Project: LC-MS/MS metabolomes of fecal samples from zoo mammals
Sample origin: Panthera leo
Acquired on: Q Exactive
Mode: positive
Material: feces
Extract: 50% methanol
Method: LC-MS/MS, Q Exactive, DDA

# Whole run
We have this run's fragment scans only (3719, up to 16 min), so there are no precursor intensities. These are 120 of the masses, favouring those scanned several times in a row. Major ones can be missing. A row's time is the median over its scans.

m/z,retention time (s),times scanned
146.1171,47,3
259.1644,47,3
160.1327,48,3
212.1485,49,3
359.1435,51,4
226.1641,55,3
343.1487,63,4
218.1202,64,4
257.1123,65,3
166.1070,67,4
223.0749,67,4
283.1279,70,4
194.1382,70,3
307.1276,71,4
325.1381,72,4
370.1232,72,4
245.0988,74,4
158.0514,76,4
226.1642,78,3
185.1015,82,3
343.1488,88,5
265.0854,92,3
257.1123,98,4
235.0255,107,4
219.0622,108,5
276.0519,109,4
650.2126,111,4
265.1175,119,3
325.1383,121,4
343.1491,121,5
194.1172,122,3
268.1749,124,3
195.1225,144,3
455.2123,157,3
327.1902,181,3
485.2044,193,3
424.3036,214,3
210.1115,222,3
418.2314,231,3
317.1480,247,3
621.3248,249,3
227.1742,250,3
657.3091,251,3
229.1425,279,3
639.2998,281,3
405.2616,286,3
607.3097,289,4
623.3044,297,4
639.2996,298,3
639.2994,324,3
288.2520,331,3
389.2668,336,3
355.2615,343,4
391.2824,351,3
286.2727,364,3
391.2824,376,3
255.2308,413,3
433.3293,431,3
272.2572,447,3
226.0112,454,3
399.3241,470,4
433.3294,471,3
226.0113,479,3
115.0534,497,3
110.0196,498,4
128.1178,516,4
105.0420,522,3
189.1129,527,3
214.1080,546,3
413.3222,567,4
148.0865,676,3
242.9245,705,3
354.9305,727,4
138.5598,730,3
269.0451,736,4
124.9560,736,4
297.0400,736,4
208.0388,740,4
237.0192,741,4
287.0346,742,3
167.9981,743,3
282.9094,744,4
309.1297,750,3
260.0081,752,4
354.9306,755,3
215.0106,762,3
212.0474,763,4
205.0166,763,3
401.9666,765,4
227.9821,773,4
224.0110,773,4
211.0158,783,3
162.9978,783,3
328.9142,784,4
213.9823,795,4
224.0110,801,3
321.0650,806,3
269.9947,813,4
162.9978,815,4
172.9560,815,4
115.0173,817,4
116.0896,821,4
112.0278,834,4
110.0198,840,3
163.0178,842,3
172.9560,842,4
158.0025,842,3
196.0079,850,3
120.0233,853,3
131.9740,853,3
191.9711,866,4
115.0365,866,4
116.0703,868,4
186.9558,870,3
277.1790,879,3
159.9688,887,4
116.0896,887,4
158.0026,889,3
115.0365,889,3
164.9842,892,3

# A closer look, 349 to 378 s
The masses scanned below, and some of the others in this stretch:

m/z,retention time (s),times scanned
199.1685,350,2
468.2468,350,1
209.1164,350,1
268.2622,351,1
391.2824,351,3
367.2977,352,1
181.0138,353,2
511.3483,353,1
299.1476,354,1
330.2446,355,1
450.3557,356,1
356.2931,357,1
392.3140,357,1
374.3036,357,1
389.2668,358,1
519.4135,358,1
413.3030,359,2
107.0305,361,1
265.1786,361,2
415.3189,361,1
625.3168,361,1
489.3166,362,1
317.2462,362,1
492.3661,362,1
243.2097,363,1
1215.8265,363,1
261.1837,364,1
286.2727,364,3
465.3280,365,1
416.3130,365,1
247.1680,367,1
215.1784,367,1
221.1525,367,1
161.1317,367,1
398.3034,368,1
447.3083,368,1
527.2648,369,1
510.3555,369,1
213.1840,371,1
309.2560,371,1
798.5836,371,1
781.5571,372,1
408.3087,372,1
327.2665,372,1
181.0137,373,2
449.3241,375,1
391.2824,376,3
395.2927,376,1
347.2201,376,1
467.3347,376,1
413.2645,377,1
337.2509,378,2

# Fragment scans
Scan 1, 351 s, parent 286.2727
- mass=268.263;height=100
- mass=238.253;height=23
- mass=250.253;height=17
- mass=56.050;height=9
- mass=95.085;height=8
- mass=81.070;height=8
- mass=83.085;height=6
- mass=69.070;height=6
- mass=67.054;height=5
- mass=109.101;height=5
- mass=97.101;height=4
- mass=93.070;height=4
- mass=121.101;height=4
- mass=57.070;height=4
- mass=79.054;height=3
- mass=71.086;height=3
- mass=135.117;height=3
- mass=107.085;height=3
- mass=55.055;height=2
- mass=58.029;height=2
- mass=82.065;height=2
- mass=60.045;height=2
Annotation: Ion C17H36NO2+, likely [M+H]+ of C17H35NO2; structure open. Estimated probability 0.98. Likely class: Organooxygen compounds.
Annotated peaks: 268.263 = C17H34NO+ loss of H2O; 250.253 = C17H32N+ loss of 2 H2O; 238.253 = C16H32N+ loss of CH4O2; 109.101 = C8H13+; 97.101 = C7H13+; 95.085 = C7H11+; 83.085 = C6H11+; 81.070 = C6H9+; 69.070 = C5H9+; 67.054 = C5H7+; 56.050 = C3H6N+

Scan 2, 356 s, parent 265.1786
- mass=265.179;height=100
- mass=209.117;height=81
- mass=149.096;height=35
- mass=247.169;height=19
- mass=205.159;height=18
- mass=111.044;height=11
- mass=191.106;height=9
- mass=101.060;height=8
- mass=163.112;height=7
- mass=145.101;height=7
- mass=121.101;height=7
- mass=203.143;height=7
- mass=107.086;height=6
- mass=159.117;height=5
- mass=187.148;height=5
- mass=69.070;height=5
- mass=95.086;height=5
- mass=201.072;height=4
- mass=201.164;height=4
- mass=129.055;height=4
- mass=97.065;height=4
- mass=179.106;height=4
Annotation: Composition C16H25O3+; not identified further. Estimated probability 1.00.
Annotated peaks: 265.179 = C16H25O3+ precursor; 247.169 = C16H23O2+ loss of H2O; 209.117 = C12H17O3+ loss of C4H8; 205.159 = C14H21O+ loss of C2H4O2; 203.143 = C14H19O+ loss of C2H6O2; 201.164 = C15H21+ loss of CH2O2 + H2O; 191.106 = C12H15O2+ loss of C4H10O; 187.148 = C14H19+ loss of C2H6O3; 179.106 = C11H15O2+ loss of C5H10O; 163.112 = C11H15O+; 159.117 = C12H15+; 149.096 = C10H13O+; 145.101 = C11H13+; 129.055 = C6H9O3+; 121.101 = C9H13+; 111.044 = C6H7O2+; 107.086 = C8H11+; 101.060 = C5H9O2+; 97.065 = C6H9O+; 95.086 = C7H11+; 69.070 = C5H9+

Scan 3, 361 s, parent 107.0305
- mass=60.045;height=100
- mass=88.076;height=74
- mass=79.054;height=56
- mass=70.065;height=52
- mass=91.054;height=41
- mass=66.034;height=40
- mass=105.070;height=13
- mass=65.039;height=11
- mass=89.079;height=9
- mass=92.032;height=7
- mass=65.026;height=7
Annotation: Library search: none. No confident formula.

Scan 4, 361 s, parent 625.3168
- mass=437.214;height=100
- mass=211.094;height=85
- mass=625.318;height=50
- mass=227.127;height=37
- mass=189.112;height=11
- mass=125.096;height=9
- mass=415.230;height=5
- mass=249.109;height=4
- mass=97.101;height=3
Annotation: Tentative composition C30H50NaO12+.
Annotated peaks: 625.318 = C30H50NaO12+ precursor; 437.214 = C21H34NaO8+; 415.230 = C19H36NaO8+; 227.127 = C12H19O4+; 211.094 = C9H16NaO4+; 189.112 = C9H17O4+; 125.096 = C8H13O+

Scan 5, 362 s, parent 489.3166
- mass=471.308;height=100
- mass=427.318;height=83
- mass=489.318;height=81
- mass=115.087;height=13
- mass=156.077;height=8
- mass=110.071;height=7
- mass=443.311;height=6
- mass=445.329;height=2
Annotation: Ion C27H46NaO6+, likely [M+Na]+ of C27H46O6; structure open. Estimated probability 0.94. Likely class: Steroids and steroid derivatives.
Annotated peaks: 489.318 = C27H46NaO6+ precursor; 471.308 = C27H44NaO5+ loss of H2O; 427.318 = C26H44NaO3+ loss of CH2O3
Possible structures for C27H46O6 [M+Na]+ (probability): CC(CCC(O)C(C)C(=O)O)C1CCC2C3C(O)CC4CC(O)CCC4(C)C3CC(O)C12C: 0.07; CC(CCCC(C)(O)C(=O)O)C1CCC2C3C(O)CC4CC(O)CCC4(C)C3CC(O)C12C: 0.05; not listed: 0.88

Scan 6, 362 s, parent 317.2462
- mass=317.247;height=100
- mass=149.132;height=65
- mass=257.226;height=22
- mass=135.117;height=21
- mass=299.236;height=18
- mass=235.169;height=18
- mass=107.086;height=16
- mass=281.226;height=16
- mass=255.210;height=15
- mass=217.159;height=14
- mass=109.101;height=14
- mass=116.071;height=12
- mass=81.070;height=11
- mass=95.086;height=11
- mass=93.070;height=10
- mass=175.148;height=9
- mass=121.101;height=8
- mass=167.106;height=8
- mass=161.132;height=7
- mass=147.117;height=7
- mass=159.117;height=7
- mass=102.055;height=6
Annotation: Composition C21H33O2+; not identified further. Estimated probability 1.00. Likely class: Steroids and steroid derivatives.
Annotated peaks: 317.247 = C21H33O2+ precursor; 299.236 = C21H31O+ loss of H2O; 281.226 = C21H29+ loss of 2 H2O; 257.226 = C19H29+ loss of C2H4O2; 255.210 = C19H27+ loss of C2H6O2; 235.169 = C15H23O2+ loss of C6H10; 217.159 = C15H21O+; 175.148 = C13H19+; 167.106 = C10H15O2+; 161.132 = C12H17+; 159.117 = C12H15+; 149.132 = C11H17+; 147.117 = C11H15+; 135.117 = C10H15+; 121.101 = C9H13+; 109.101 = C8H13+; 107.086 = C8H11+; 95.086 = C7H11+; 93.070 = C7H9+; 81.070 = C6H9+
Possible structures for C21H32O2 [M+H]+ (probability): CC(=O)C1=CCC2C3CCC4CC(O)CCC4(C)C3CCC12C: 0.23; CC(=O)C1CC(=O)C2C3CCC4CCCCC4(C)C3CCC12C: 0.03; not listed: 0.74

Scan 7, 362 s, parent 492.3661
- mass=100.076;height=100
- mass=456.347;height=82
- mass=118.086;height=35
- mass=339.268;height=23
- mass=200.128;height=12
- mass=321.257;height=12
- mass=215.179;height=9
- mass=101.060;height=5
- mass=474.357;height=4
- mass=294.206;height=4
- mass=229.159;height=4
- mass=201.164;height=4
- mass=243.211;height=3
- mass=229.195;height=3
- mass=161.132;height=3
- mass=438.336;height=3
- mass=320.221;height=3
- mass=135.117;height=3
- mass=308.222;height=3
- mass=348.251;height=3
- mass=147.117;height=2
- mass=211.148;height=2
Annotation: [M+H]+ of C29H49NO5; probably Val-DCA, CC(C)C(NC(=O)CCC(C)C1CCC2C3CCC4CC(O)CCC4(C)C3CC(O)C12C)C(=O)O or a near isomer. Estimated probability 0.70.
Annotated peaks: 474.357 = C29H48NO4+ loss of H2O; 456.347 = C29H46NO3+ loss of 2 H2O; 215.179 = C16H23+; 200.128 = C10H18NO3+; 118.086 = C5H12NO2+; 101.060 = C5H9O2+; 100.076 = C5H10NO+

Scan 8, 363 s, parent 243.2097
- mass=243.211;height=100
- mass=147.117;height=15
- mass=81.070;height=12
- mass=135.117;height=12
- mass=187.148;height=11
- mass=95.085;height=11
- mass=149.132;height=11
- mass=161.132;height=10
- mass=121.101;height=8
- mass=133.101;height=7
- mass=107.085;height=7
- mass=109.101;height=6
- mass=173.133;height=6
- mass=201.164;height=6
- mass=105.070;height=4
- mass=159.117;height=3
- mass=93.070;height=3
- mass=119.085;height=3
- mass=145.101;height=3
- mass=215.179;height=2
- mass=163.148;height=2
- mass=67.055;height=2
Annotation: Composition C18H27+; not identified further. Estimated probability 1.00.
Annotated peaks: 243.211 = C18H27+ precursor; 215.179 = C16H23+ loss of C2H4; 201.164 = C15H21+ loss of C3H6; 187.148 = C14H19+ loss of C4H8; 173.133 = C13H17+ loss of C5H10; 163.148 = C12H19+ loss of C6H8; 161.132 = C12H17+ loss of C6H10; 159.117 = C12H15+ loss of C6H12; 149.132 = C11H17+ loss of C7H10; 147.117 = C11H15+ loss of C7H12; 145.101 = C11H13+ loss of C7H14; 135.117 = C10H15+; 133.101 = C10H13+; 121.101 = C9H13+; 119.085 = C9H11+; 109.101 = C8H13+; 107.085 = C8H11+; 105.070 = C8H9+; 95.085 = C7H11+; 93.070 = C7H9+; 81.070 = C6H9+; 67.055 = C5H7+

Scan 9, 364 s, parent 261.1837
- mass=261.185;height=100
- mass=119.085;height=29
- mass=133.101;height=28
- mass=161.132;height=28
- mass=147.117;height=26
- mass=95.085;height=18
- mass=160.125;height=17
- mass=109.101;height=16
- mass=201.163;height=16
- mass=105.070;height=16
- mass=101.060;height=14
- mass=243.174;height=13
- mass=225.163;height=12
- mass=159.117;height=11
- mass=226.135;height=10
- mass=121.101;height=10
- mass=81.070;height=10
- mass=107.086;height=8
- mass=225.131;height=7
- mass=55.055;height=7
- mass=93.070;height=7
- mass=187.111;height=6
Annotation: Composition C17H25O2+; not identified further. Estimated probability 1.00.
Annotated peaks: 261.185 = C17H25O2+ precursor; 243.174 = C17H23O+ loss of H2O; 225.163 = C17H21+ loss of 2 H2O; 201.163 = C15H21+ loss of C2H4O2; 187.111 = C13H15O+ loss of C4H10O; 161.132 = C12H17+; 160.125 = C12H16+•; 159.117 = C12H15+; 147.117 = C11H15+; 133.101 = C10H13+; 121.101 = C9H13+; 119.085 = C9H11+; 109.101 = C8H13+; 107.086 = C8H11+; 105.070 = C8H9+; 101.060 = C5H9O2+; 95.085 = C7H11+; 93.070 = C7H9+; 81.070 = C6H9+; 55.055 = C4H7+

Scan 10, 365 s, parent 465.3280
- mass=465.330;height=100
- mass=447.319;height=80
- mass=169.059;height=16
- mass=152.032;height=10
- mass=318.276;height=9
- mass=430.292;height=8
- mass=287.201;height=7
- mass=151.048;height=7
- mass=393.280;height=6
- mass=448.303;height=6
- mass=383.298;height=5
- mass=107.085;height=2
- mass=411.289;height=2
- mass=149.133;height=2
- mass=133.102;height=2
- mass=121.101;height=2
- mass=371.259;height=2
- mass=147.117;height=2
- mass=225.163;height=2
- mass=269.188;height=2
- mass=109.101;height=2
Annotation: Ion C24H46N2NaO5+, likely [M+Na]+ of C24H46N2O5; structure open. Estimated probability 0.99. Likely class: Carboxylic acids and derivatives.
Annotated peaks: 465.330 = C24H46N2NaO5+ precursor; 448.303 = C24H43NNaO5+ loss of NH3; 447.319 = C24H44N2NaO4+ loss of H2O; 318.276 = C19H37NNaO+; 169.059 = C5H10N2NaO3+; 152.032 = C5H7NNaO3+; 151.048 = C5H8N2NaO2+
Possible structures for C24H46N2O5 [M+Na]+ (probability): CCCCCCCCCCCCCCCCC(O)CC(=O)NC(CCC(N)=O)C(=O)O (in silico): 0.05; 5-amino-2-(19-hydroxynonadecanoylamino)-5-oxopentanoic acid, NC(=O)CCC(NC(=O)CCCCCCCCCCCCCCCCCCO)C(=O)O: 0.05; not listed: 0.90

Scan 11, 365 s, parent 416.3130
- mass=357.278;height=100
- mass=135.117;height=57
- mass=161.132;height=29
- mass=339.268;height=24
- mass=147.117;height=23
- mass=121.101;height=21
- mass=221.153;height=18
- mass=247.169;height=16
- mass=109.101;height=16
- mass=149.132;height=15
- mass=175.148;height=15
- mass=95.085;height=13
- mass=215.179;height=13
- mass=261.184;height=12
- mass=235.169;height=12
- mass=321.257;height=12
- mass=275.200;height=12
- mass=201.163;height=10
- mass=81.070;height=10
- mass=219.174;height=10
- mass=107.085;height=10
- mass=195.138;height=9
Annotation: Composition C26H42NO3+; not identified further. Estimated probability 0.96. Likely class: Steroids and steroid derivatives.
Annotated peaks: 357.278 = C24H37O2+ loss of C2H5NO; 339.268 = C24H35O+ loss of C2H7NO2; 321.257 = C24H33+; 275.200 = C18H27O2+; 261.184 = C17H25O2+; 247.169 = C16H23O2+; 235.169 = C15H23O2+; 221.153 = C14H21O2+; 219.174 = C15H23O+; 215.179 = C16H23+; 201.163 = C15H21+; 195.138 = C12H19O2+; 175.148 = C13H19+; 161.132 = C12H17+; 149.132 = C11H17+; 147.117 = C11H15+; 135.117 = C10H15+; 121.101 = C9H13+; 109.101 = C8H13+; 107.085 = C8H11+; 95.085 = C7H11+; 81.070 = C6H9+

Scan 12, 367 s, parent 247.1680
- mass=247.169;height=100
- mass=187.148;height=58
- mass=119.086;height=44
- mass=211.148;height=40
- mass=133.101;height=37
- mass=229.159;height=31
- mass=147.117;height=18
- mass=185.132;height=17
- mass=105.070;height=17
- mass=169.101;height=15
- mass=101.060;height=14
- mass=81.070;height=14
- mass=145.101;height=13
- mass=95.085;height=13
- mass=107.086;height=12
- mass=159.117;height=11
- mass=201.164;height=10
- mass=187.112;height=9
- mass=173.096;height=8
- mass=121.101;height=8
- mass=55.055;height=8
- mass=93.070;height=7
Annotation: Composition C16H23O2+; not identified further. Estimated probability 1.00.
Annotated peaks: 247.169 = C16H23O2+ precursor; 229.159 = C16H21O+ loss of H2O; 211.148 = C16H19+ loss of 2 H2O; 201.164 = C15H21+ loss of CH2O2; 187.148 = C14H19+ loss of C2H4O2; 187.112 = C13H15O+ loss of C3H8O; 185.132 = C14H17+ loss of C2H6O2; 173.096 = C12H13O+ loss of C4H10O; 169.101 = C13H13+; 159.117 = C12H15+ loss of C4H8O2; 147.117 = C11H15+; 145.101 = C11H13+; 133.101 = C10H13+; 121.101 = C9H13+; 119.086 = C9H11+; 107.086 = C8H11+; 105.070 = C8H9+; 101.060 = C5H9O2+; 95.085 = C7H11+; 93.070 = C7H9+; 81.070 = C6H9+; 55.055 = C4H7+

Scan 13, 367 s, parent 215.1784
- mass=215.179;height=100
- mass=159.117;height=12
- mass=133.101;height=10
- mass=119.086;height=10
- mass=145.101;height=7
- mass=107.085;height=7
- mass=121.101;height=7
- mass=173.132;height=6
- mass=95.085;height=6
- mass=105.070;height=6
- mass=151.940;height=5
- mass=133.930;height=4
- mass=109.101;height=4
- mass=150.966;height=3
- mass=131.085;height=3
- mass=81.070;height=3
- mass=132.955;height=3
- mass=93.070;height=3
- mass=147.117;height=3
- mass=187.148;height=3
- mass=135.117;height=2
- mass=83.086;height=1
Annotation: Composition C16H23+; not identified further. Estimated probability 1.00.
Annotated peaks: 215.179 = C16H23+ precursor; 187.148 = C14H19+ loss of C2H4; 173.132 = C13H17+ loss of C3H6; 159.117 = C12H15+ loss of C4H8; 147.117 = C11H15+ loss of C5H8; 145.101 = C11H13+ loss of C5H10; 135.117 = C10H15+ loss of C6H8; 133.101 = C10H13+ loss of C6H10; 131.085 = C10H11+ loss of C6H12; 121.101 = C9H13+ loss of C7H10; 119.086 = C9H11+ loss of C7H12; 109.101 = C8H13+; 107.085 = C8H11+; 105.070 = C8H9+; 95.085 = C7H11+; 93.070 = C7H9+; 83.086 = C6H11+; 81.070 = C6H9+

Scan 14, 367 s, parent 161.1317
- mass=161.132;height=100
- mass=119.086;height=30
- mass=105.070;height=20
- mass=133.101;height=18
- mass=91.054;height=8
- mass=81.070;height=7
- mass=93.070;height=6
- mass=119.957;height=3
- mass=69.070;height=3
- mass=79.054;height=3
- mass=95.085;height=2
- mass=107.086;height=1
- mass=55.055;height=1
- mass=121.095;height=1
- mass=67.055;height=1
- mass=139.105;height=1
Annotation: Composition C12H17+; not identified further. Estimated probability 0.99.
Annotated peaks: 161.132 = C12H17+ precursor; 133.101 = C10H13+ loss of C2H4; 119.086 = C9H11+ loss of C3H6; 105.070 = C8H9+ loss of C4H8; 95.085 = C7H11+ loss of C5H6; 93.070 = C7H9+ loss of C5H8; 91.054 = C7H7+ loss of C5H10; 81.070 = C6H9+ loss of C6H8; 79.054 = C6H7+ loss of C6H10; 69.070 = C5H9+ loss of C7H8

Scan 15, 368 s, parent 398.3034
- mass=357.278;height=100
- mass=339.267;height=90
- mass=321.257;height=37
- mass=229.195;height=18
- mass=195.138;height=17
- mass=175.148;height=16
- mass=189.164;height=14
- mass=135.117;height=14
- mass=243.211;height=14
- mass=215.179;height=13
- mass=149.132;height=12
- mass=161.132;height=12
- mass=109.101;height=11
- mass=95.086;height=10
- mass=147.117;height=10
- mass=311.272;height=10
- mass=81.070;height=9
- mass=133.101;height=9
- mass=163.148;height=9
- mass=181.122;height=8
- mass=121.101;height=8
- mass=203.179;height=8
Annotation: Tentative composition C26H40NO2+. Estimated probability 0.65.
Annotated peaks: 357.278 = C24H37O2+ loss of C2H3N; 339.267 = C24H35O+ loss of C2H5NO; 321.257 = C24H33+ loss of C2H7NO2; 311.272 = C23H35+ loss of C3H5NO2; 243.211 = C18H27+; 229.195 = C17H25+; 215.179 = C16H23+; 203.179 = C15H23+; 195.138 = C12H19O2+; 189.164 = C14H21+; 181.122 = C11H17O2+; 175.148 = C13H19+; 163.148 = C12H19+; 161.132 = C12H17+; 149.132 = C11H17+; 147.117 = C11H15+; 135.117 = C10H15+; 133.101 = C10H13+; 121.101 = C9H13+; 109.101 = C8H13+; 95.086 = C7H11+; 81.070 = C6H9+

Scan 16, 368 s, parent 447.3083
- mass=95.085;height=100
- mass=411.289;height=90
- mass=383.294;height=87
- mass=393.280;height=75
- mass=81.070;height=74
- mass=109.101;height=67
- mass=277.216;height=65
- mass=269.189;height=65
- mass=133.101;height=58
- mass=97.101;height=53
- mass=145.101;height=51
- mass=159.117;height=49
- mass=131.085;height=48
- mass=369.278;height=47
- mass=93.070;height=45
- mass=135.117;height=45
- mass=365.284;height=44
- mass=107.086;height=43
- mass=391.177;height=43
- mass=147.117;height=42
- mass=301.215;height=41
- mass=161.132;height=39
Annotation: Composition C27H43O5+; not identified further. Estimated probability 0.97.
Annotated peaks: 411.289 = C27H39O3+ loss of 2 H2O; 393.280 = C27H37O2+ loss of 3 H2O; 383.294 = C26H39O2+ loss of CH2O2 + H2O; 369.278 = C25H37O2+ loss of C2H6O3; 365.284 = C26H37O+; 301.215 = C20H29O2+; 277.216 = C18H29O2+; 269.189 = C19H25O+; 161.132 = C12H17+; 159.117 = C12H15+; 147.117 = C11H15+; 145.101 = C11H13+; 135.117 = C10H15+; 133.101 = C10H13+; 131.085 = C10H11+; 109.101 = C8H13+; 107.086 = C8H11+; 97.101 = C7H13+; 95.085 = C7H11+; 93.070 = C7H9+; 81.070 = C6H9+

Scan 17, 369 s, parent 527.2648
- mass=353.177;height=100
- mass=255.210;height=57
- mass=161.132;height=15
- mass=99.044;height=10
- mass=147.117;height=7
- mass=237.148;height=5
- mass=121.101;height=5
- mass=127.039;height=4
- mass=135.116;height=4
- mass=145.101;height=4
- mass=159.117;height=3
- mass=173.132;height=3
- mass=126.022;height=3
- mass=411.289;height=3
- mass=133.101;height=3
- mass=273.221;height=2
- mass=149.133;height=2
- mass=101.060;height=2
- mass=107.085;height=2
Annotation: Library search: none. Candidate ion formulas, none certain: C29H40N2O5P+, score 0.39; C27H43O8S+, score 0.32. Low-mass fragments fit 161.132 C12H17+, 147.117 C11H15+, 99.044 C5H7O2+.

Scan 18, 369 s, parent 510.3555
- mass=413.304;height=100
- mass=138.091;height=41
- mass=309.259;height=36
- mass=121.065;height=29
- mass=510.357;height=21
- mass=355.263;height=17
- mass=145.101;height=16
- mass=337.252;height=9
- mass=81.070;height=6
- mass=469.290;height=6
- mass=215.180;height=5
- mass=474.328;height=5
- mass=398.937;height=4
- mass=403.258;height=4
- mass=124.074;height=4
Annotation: Tentative composition C32H48NO4+. Estimated probability 0.80.
Annotated peaks: 510.357 = C32H48NO4+ precursor; 413.304 = C27H41O3+ loss of C5H7NO; 355.263 = C24H35O2+; 337.252 = C24H33O+; 309.259 = C23H33+; 145.101 = C11H13+; 138.091 = C8H12NO+; 121.065 = C8H9O+; 81.070 = C6H9+

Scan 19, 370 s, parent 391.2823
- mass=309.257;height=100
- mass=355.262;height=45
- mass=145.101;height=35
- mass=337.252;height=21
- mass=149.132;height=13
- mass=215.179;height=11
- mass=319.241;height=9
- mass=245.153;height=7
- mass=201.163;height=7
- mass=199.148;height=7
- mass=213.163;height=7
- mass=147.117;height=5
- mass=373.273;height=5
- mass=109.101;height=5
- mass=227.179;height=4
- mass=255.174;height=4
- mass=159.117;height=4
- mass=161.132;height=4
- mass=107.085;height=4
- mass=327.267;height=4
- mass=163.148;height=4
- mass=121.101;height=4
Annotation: Putatively 12-Ketolithocholic acid (C24H38O4, [M+H]+): CC(CCC(=O)O)C1CCC2C3CCC4CC(O)CCC4(C)C3CC(=O)C12C.
Annotated peaks: 373.273 = C24H37O3+ loss of H2O; 355.262 = C24H35O2+ loss of 2 H2O; 337.252 = C24H33O+ loss of 3 H2O; 327.267 = C23H35O+ loss of CH2O2 + H2O; 319.241 = C24H31+; 309.257 = C23H33+; 245.153 = C16H21O2+; 227.179 = C17H23+; 215.179 = C16H23+; 213.163 = C16H21+; 201.163 = C15H21+; 199.148 = C15H19+; 163.148 = C12H19+; 161.132 = C12H17+; 159.117 = C12H15+; 149.132 = C11H17+; 147.117 = C11H15+; 145.101 = C11H13+; 121.101 = C9H13+; 109.101 = C8H13+; 107.085 = C8H11+

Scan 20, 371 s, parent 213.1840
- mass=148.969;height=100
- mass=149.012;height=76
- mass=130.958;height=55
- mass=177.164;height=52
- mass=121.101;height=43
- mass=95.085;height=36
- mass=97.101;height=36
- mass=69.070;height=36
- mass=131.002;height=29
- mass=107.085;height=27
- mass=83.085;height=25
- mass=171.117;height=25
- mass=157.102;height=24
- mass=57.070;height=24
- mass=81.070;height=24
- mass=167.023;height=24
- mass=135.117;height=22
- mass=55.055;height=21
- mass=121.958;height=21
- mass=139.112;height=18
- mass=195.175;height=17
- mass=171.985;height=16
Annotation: Composition C13H25O2+; not identified further.

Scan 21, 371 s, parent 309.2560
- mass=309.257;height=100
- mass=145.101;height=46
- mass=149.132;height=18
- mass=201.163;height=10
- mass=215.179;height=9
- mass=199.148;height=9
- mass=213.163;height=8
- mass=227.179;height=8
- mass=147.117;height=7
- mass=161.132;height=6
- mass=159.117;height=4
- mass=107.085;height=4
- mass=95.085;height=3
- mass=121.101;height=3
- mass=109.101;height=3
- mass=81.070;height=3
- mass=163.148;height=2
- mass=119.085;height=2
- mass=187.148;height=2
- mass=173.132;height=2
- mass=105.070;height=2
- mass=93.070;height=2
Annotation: Composition C23H33+; not identified further. Possibly formed in the source. Estimated probability 0.98.
Annotated peaks: 309.257 = C23H33+ precursor; 227.179 = C17H23+ loss of C6H10; 215.179 = C16H23+ loss of C7H10; 213.163 = C16H21+ loss of C7H12; 201.163 = C15H21+; 199.148 = C15H19+; 187.148 = C14H19+; 173.132 = C13H17+; 163.148 = C12H19+; 161.132 = C12H17+; 159.117 = C12H15+; 149.132 = C11H17+; 147.117 = C11H15+; 145.101 = C11H13+; 121.101 = C9H13+; 119.085 = C9H11+; 109.101 = C8H13+; 107.085 = C8H11+; 105.070 = C8H9+; 95.085 = C7H11+; 81.070 = C6H9+

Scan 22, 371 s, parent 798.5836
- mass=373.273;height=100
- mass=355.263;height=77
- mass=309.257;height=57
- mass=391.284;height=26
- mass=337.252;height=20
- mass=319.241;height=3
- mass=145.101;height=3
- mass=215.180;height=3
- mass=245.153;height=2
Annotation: Comes out with scan 19, and the two masses fit one molecule, C24H38O4, as [M+H]+ there and [2M+NH4]+ here. [2M+NH4]+ of C24H38O4; probably 12-Ketolithocholic acid, CC(CCC(=O)O)C1CCC2C3CCC4CC(O)CCC4(C)C3CC(=O)C12C or a near isomer. Estimated probability 0.77. Likely class: Steroids and steroid derivatives. This ion alone may not settle the call.
Annotated peaks: 391.284 = C24H39O4+; 373.273 = C24H37O3+; 355.263 = C24H35O2+; 337.252 = C24H33O+; 309.257 = C23H33+

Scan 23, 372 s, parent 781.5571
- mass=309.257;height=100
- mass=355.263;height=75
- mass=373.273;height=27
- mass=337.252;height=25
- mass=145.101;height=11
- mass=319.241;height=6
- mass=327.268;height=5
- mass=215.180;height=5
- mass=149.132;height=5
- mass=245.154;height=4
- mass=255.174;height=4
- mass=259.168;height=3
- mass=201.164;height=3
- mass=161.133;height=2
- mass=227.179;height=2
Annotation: Appears at about the same time as scan 19, and together they fit one molecule, C24H38O4, as [M+H]+ there and [2M+H]+ here. So this ion is probably C48H77O8+.
Annotated peaks: 373.273 = C24H37O3+; 355.263 = C24H35O2+; 337.252 = C24H33O+; 327.268 = C23H35O+; 319.241 = C24H31+; 309.257 = C23H33+; 255.174 = C18H23O+; 245.154 = C16H21O2+; 215.180 = C16H23+; 149.132 = C11H17+; 145.101 = C11H13+

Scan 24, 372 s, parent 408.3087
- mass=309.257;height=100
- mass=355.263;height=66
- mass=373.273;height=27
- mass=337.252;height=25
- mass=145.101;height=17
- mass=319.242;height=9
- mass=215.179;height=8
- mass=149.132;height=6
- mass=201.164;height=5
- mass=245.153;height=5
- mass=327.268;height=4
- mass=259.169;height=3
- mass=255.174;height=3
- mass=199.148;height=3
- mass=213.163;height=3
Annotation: Appears at about the same time as scan 19, and the two masses fit one molecule, C24H38O4, as [M+H]+ there and [M+NH4]+ here. [M+NH4]+ of C24H38O4. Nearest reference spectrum 12-Ketolithocholic acid, CC(CCC(=O)O)C1CCC2C3CCC4CC(O)CCC4(C)C3CC(=O)C12C; the fit is partial, so an isomer is as likely. Belongs to Steroids and steroid derivatives.
Annotated peaks: 373.273 = C24H37O3+ loss of H2O + NH3; 355.263 = C24H35O2+ loss of 2 H2O + NH3; 337.252 = C24H33O+; 309.257 = C23H33+

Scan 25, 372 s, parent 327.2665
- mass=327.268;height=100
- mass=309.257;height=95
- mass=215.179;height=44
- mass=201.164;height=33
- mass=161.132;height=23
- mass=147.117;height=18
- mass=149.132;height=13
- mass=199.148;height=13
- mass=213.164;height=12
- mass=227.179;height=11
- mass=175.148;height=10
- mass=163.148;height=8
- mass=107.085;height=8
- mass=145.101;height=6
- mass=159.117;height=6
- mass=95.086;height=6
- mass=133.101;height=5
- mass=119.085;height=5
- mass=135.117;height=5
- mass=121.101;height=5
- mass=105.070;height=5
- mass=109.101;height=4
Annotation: Composition C23H35O+; not identified further. Possibly formed in the source. Estimated probability 0.98.
Annotated peaks: 327.268 = C23H35O+ precursor; 309.257 = C23H33+ loss of H2O; 227.179 = C17H23+; 215.179 = C16H23+; 213.164 = C16H21+; 201.164 = C15H21+; 199.148 = C15H19+; 175.148 = C13H19+; 163.148 = C12H19+; 161.132 = C12H17+; 159.117 = C12H15+; 149.132 = C11H17+; 147.117 = C11H15+; 145.101 = C11H13+; 135.117 = C10H15+; 133.101 = C10H13+; 121.101 = C9H13+; 119.085 = C9H11+; 109.101 = C8H13+; 107.085 = C8H11+; 105.070 = C8H9+; 95.086 = C7H11+

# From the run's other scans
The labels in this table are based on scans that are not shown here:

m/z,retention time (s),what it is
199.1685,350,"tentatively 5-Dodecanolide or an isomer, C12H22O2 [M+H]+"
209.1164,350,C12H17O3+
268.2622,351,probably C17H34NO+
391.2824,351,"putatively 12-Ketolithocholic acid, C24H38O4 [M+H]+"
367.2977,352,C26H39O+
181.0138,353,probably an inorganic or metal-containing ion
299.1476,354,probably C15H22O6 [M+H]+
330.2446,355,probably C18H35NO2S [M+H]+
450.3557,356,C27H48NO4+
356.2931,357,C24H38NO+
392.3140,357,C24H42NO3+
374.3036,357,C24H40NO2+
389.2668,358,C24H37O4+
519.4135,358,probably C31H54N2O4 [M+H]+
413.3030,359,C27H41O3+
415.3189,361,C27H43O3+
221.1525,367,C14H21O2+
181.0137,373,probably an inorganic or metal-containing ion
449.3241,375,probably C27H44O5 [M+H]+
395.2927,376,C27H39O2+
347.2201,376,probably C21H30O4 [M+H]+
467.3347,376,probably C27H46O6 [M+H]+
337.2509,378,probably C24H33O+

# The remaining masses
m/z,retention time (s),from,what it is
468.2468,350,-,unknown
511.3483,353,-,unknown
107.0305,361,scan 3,unknown
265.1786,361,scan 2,C16H25O3+
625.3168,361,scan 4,tentatively C30H50NaO12+
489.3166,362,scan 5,probably C27H46O6 [M+Na]+
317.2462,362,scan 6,C21H33O2+
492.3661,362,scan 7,"likely Val-DCA or an isomer, C29H49NO5 [M+H]+"
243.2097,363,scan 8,C18H27+
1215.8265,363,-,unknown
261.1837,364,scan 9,C17H25O2+
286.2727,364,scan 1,probably C17H35NO2 [M+H]+
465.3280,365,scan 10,probably C24H46N2O5 [M+Na]+
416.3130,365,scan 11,C26H42NO3+
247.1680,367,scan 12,C16H23O2+
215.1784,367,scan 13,C16H23+
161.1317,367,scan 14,C12H17+
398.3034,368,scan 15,tentatively C26H40NO2+
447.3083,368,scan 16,C27H43O5+
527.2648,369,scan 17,unknown
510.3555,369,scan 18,tentatively C32H48NO4+
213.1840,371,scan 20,probably C13H25O2+
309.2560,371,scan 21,probably C23H33+
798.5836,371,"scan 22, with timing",probably [2M+NH4]+ of the molecule that gives 391.2824 (putatively 12-Ketolithocholic acid)
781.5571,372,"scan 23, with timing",probably [2M+H]+ of the molecule that gives 391.2824 (putatively 12-Ketolithocholic acid)
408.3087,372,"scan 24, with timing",probably [M+NH4]+ of the molecule that gives 391.2824 (putatively 12-Ketolithocholic acid)
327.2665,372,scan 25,C23H35O+
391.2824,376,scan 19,"putatively 12-Ketolithocholic acid, C24H38O4 [M+H]+"
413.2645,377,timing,probably [M+Na]+ of the molecule that gives 391.2824 (putatively 12-Ketolithocholic acid)

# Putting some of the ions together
- At 376 s, 5 masses probably come from one molecule, putatively 12-Ketolithocholic acid (C24H38O4): 391.2824 [M+H]+, 413.2645 [M+Na]+, 408.3087 [M+NH4]+, 781.5571 [2M+H]+ and 798.5836 [2M+NH4]+.